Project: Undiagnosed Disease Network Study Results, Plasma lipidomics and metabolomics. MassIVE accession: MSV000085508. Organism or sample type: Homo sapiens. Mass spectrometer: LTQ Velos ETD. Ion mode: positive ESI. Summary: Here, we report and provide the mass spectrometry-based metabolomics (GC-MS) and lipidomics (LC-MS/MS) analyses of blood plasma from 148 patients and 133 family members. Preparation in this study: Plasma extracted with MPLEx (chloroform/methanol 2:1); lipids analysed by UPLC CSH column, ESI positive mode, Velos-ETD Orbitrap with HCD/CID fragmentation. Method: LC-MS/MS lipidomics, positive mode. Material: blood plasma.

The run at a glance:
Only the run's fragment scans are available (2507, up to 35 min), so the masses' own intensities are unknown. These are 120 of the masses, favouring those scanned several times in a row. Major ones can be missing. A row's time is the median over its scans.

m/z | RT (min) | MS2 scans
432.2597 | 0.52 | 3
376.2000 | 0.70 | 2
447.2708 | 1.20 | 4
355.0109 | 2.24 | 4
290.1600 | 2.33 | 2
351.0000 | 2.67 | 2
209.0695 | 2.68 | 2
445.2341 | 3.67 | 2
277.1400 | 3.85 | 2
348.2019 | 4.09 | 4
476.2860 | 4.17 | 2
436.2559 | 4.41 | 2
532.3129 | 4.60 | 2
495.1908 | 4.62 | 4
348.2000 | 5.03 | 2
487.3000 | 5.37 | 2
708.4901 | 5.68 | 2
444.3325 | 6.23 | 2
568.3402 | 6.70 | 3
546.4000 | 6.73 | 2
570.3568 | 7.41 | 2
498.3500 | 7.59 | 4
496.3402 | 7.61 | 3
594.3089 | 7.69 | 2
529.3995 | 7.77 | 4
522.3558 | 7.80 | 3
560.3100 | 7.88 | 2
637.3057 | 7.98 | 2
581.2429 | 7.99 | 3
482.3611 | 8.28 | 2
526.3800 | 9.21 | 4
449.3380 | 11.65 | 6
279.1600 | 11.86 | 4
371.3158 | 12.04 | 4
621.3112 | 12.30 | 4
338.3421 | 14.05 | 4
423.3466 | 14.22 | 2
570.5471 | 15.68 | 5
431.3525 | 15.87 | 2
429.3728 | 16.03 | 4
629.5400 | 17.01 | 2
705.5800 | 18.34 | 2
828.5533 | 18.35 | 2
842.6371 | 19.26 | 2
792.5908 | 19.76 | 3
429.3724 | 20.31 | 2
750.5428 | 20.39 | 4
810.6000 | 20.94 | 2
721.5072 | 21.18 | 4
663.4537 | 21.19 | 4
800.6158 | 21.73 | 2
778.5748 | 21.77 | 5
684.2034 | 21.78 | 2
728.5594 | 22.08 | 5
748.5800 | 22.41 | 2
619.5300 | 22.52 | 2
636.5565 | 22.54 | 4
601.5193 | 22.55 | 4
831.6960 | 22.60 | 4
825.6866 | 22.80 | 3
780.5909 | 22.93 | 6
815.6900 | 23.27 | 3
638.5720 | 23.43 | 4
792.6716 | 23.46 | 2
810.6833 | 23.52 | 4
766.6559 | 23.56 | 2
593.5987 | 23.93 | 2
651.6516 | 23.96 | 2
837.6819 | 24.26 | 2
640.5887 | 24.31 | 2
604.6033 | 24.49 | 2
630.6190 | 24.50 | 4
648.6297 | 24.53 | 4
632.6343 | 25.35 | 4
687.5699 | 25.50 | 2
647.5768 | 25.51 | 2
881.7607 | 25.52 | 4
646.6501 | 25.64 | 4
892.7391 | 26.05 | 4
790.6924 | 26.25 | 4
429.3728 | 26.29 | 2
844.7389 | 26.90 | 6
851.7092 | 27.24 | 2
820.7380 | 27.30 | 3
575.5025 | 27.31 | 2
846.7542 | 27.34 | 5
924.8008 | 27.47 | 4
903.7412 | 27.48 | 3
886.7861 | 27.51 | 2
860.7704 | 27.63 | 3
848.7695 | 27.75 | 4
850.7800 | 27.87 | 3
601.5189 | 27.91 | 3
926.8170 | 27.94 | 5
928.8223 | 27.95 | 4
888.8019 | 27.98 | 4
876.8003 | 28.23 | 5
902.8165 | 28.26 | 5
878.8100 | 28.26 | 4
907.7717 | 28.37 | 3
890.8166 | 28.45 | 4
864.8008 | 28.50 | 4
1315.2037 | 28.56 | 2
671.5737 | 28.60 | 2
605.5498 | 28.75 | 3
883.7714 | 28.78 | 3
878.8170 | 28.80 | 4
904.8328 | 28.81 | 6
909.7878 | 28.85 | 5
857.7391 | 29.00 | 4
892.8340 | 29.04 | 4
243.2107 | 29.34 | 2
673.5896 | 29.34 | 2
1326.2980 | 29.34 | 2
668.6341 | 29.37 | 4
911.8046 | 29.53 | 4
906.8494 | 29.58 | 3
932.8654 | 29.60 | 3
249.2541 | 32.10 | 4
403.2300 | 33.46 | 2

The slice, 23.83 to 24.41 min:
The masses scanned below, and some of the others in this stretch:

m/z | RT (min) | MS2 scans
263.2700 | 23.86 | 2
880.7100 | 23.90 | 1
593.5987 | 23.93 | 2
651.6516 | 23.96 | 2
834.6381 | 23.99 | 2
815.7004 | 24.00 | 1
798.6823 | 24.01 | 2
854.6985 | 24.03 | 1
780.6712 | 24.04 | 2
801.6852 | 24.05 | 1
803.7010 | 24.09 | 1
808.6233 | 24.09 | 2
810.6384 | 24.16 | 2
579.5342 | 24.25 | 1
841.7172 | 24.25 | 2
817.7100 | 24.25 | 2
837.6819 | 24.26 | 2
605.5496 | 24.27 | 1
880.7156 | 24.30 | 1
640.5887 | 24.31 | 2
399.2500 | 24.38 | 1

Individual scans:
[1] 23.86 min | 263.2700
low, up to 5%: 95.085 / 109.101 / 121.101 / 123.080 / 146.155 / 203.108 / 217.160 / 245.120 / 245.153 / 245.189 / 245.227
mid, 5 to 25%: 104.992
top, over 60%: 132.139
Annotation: Best ion formula, uncertain: C14H35N2O2+. (p = 0.74).
Assigned peaks: 132.139 = C7H18NO+

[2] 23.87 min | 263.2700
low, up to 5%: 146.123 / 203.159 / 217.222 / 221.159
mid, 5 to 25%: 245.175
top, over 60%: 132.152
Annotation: Best ion formula, uncertain: C14H35N2O2+. A better scan would help confirm this. Some main peaks are unassigned, so the spectrum may be mixed.

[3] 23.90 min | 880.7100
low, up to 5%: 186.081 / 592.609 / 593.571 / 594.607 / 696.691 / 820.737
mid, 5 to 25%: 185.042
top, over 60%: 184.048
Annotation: Best ion formula, uncertain: C52H99NO7P+. A better scan would help confirm this.

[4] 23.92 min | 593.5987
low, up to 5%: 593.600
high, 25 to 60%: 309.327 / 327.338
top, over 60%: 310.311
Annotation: Likely CCCCCCCCCCCCCCCCCC(=O)NCCNC(=O)CCCCCCCCCCCCCCCCC or a close isomer (C38H76N2O2, [M+H]+). (p = 0.75). Class: Fatty Acyls.
Assigned peaks: 593.600 = precursor; 327.338 = C20H43N2O+; 310.311 = C20H40NO+; 309.327 = C20H41N2+

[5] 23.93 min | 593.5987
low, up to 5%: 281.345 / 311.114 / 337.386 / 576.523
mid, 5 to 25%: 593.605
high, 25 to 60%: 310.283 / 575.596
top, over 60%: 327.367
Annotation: Composition C38H77N2O2+; not identified further. A better scan would help confirm this. Some main peaks are unassigned, so the spectrum may be mixed.

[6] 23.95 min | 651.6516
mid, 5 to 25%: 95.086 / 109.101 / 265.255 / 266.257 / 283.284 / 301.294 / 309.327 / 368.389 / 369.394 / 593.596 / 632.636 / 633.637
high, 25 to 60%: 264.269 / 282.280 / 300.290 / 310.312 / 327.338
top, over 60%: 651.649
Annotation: Likely inorganic or metal-containing ion. A better scan would help confirm this. (p = 0.78)

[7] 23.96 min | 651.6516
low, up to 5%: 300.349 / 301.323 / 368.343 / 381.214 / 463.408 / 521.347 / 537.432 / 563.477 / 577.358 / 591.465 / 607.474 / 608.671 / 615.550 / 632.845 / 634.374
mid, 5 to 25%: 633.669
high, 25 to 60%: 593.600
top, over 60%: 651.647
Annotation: Likely inorganic or metal-containing ion. A better scan would help confirm this. (p = 0.78)

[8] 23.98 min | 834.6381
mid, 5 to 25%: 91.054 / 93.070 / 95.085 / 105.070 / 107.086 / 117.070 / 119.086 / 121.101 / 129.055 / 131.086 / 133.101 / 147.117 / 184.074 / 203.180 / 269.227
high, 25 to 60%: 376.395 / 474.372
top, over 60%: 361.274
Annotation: Composition C49H89NO7P+; not identified further. (p = 0.93). Class: Glycerophospholipids.
Assigned peaks: 474.372 = C26H53NO4P+; 376.395 = C26H50N+; 361.274 = C23H37O3+; 269.227 = C20H29+; 203.180 = C15H23+; 184.074 = C5H15NO4P+; 147.117 = C11H15+; 133.101 = C10H13+; 131.086 = C10H11+; 129.055 = C6H9O3+; 121.101 = C9H13+; 119.086 = C9H11+; 117.070 = C9H9+; 107.086 = C8H11+; 105.070 = C8H9+; 95.085 = C7H11+; 93.070 = C7H9+; 91.054 = C7H7+

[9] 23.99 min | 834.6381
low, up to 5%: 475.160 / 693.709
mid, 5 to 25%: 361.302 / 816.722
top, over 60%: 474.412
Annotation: Composition C49H89NO7P+; not identified further. A better scan would help confirm this.

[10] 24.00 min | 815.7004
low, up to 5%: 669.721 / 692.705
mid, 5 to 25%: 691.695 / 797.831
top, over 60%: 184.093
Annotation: Best ion formula, uncertain: C47H96N2O6P+.

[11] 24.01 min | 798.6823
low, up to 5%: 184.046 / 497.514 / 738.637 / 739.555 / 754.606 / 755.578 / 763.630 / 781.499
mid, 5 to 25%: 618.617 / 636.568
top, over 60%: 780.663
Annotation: Composition C47H92NO8+; not identified further. A better scan would help confirm this.

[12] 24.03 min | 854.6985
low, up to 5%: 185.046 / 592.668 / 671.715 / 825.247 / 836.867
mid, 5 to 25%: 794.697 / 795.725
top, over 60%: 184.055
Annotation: Best ion formula, uncertain: C50H97NO7P+. A better scan would help confirm this. Some main peaks are unassigned, so the spectrum may be mixed.

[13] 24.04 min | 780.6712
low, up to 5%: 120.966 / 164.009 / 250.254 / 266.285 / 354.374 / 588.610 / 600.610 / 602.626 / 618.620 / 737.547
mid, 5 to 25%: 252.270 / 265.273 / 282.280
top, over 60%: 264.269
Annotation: Composition C47H90NO7+; not identified further. (p = 1.00). Class: Sphingolipids.
Assigned peaks: 602.626 = C41H80NO+; 282.280 = C18H36NO+; 264.269 = C18H34N+; 252.270 = C17H34N+; 250.254 = C17H32N+

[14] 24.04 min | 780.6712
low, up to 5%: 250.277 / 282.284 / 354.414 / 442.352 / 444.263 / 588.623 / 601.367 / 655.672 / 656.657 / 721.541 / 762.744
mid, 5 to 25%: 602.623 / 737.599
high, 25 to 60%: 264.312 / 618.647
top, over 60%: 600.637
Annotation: Composition C47H90NO7+; not identified further. A better scan would help confirm this.

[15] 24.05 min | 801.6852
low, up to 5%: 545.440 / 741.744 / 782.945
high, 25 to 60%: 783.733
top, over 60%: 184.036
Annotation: Best ion formula, uncertain: C46H94N2O6P+. A better scan would help confirm this.

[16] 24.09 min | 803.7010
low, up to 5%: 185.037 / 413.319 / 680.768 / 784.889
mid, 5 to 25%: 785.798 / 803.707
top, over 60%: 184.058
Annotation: Best ion formula, uncertain: C46H96N2O6P+. A better scan would help confirm this. Some main peaks are unassigned, so the spectrum may be mixed.

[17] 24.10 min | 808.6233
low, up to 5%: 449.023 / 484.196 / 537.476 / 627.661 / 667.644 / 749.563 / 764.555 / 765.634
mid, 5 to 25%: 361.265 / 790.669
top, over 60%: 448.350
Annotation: Composition C47H87NO7P+; not identified further. A better scan would help confirm this.

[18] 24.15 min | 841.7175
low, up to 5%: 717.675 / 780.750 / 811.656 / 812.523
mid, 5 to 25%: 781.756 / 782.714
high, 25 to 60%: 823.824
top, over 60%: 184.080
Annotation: Composition C49H98N2O6P+; not identified further. A better scan would help confirm this.

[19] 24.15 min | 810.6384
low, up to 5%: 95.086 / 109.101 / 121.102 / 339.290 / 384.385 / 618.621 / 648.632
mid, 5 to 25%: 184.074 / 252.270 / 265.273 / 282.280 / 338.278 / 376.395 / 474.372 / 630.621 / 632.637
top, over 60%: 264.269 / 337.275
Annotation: Best ion formula, uncertain: C47H89NO7P+. A better scan would help confirm this. (p = 0.74).
Assigned peaks: 632.637 = C42H82NO2+; 630.621 = C42H80NO2+; 474.372 = C26H53NO4P+; 376.395 = C26H50N+; 337.275 = C21H37O3+; 282.280 = C18H36NO+; 264.269 = C18H34N+; 252.270 = C17H34N+; 184.074 = C5H15NO4P+; 95.086 = C7H11+

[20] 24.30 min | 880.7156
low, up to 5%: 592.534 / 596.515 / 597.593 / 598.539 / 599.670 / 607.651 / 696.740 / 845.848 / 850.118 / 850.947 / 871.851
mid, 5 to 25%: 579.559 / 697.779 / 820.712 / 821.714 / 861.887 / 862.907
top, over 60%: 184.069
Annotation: Best ion formula, uncertain: C52H99NO7P+. A better scan would help confirm this.

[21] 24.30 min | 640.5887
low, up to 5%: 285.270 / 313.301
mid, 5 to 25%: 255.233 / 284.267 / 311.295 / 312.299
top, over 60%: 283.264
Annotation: Best ion formula, uncertain: C39H78NO5+.
Assigned peaks: 311.295 = C20H39O2+; 283.264 = C18H35O2+; 255.233 = C16H31O2+

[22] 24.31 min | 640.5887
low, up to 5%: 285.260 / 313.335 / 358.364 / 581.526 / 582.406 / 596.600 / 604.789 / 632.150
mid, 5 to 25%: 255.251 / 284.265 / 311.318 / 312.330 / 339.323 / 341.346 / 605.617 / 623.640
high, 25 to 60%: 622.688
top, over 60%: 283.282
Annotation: Best ion formula, uncertain: C39H78NO5+. Some main peaks are unassigned, so the spectrum may be mixed.

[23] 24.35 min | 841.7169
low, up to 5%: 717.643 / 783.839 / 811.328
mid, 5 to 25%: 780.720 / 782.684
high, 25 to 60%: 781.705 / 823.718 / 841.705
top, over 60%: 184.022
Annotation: Best ion formula, uncertain: C49H98N2O6P+. A better scan would help confirm this.

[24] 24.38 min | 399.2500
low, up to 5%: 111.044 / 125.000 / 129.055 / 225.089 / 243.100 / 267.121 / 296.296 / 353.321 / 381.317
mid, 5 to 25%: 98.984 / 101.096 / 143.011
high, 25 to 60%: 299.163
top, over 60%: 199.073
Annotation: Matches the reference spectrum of Tri(butoxyethyl)phosphate. Formula C18H39O7P, ion [M+H]+, structure CCCCOCCOP(=O)(OCCOCCCC)OCCOCCCC.
Assigned peaks: 299.163 = C12H28O6P+ (*OP(=O)(OCCOCCCC)OCCOCCCC); 243.100 = C8H20O6P+; 225.089 = C8H18O5P+; 199.073 = C6H16O5P+; 143.011 = C2H8O5P+; 125.000 = C2H6O4P+; 101.096 = C6H13O+ (*CCOCCCC); 98.984 = H4O4P+

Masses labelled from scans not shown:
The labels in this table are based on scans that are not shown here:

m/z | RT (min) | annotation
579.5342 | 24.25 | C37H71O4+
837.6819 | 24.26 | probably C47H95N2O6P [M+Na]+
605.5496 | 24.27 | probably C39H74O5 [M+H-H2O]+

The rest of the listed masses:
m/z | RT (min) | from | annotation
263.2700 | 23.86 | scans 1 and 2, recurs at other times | tentatively C14H35N2O2+ (perhaps background, or a peak's tail)
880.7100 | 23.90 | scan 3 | tentatively C52H99NO7P+
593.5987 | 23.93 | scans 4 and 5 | likely CCCCCCCCCCCCCCCCCC(=O)NCCNC(=O)CCCCCCCCCCCCCCCCC or an isomer, C38H76N2O2 [M+H]+, usually a lab contaminant
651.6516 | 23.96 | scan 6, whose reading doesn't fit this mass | no label
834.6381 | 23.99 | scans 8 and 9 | C49H89NO7P+
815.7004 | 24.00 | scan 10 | tentatively C47H96N2O6P+
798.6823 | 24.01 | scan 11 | probably C47H92NO8+
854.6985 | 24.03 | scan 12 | tentatively C50H97NO7P+ (the spectrum may be mixed)
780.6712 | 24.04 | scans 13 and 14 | C47H90NO7+
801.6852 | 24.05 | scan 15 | tentatively C46H94N2O6P+
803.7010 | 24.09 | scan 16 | tentatively C46H96N2O6P+ (the spectrum may be mixed)
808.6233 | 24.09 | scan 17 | probably C47H87NO7P+
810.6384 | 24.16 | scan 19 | tentatively C47H89NO7P+
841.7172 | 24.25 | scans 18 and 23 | probably C49H98N2O6P+
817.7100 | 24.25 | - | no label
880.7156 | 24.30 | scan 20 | tentatively C52H99NO7P+
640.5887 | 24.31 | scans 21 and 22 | tentatively C39H78NO5+
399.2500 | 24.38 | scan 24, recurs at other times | putatively Tri(butoxyethyl)phosphate, C18H39O7P [M+H]+, usually a lab contaminant (perhaps background, or a peak's tail)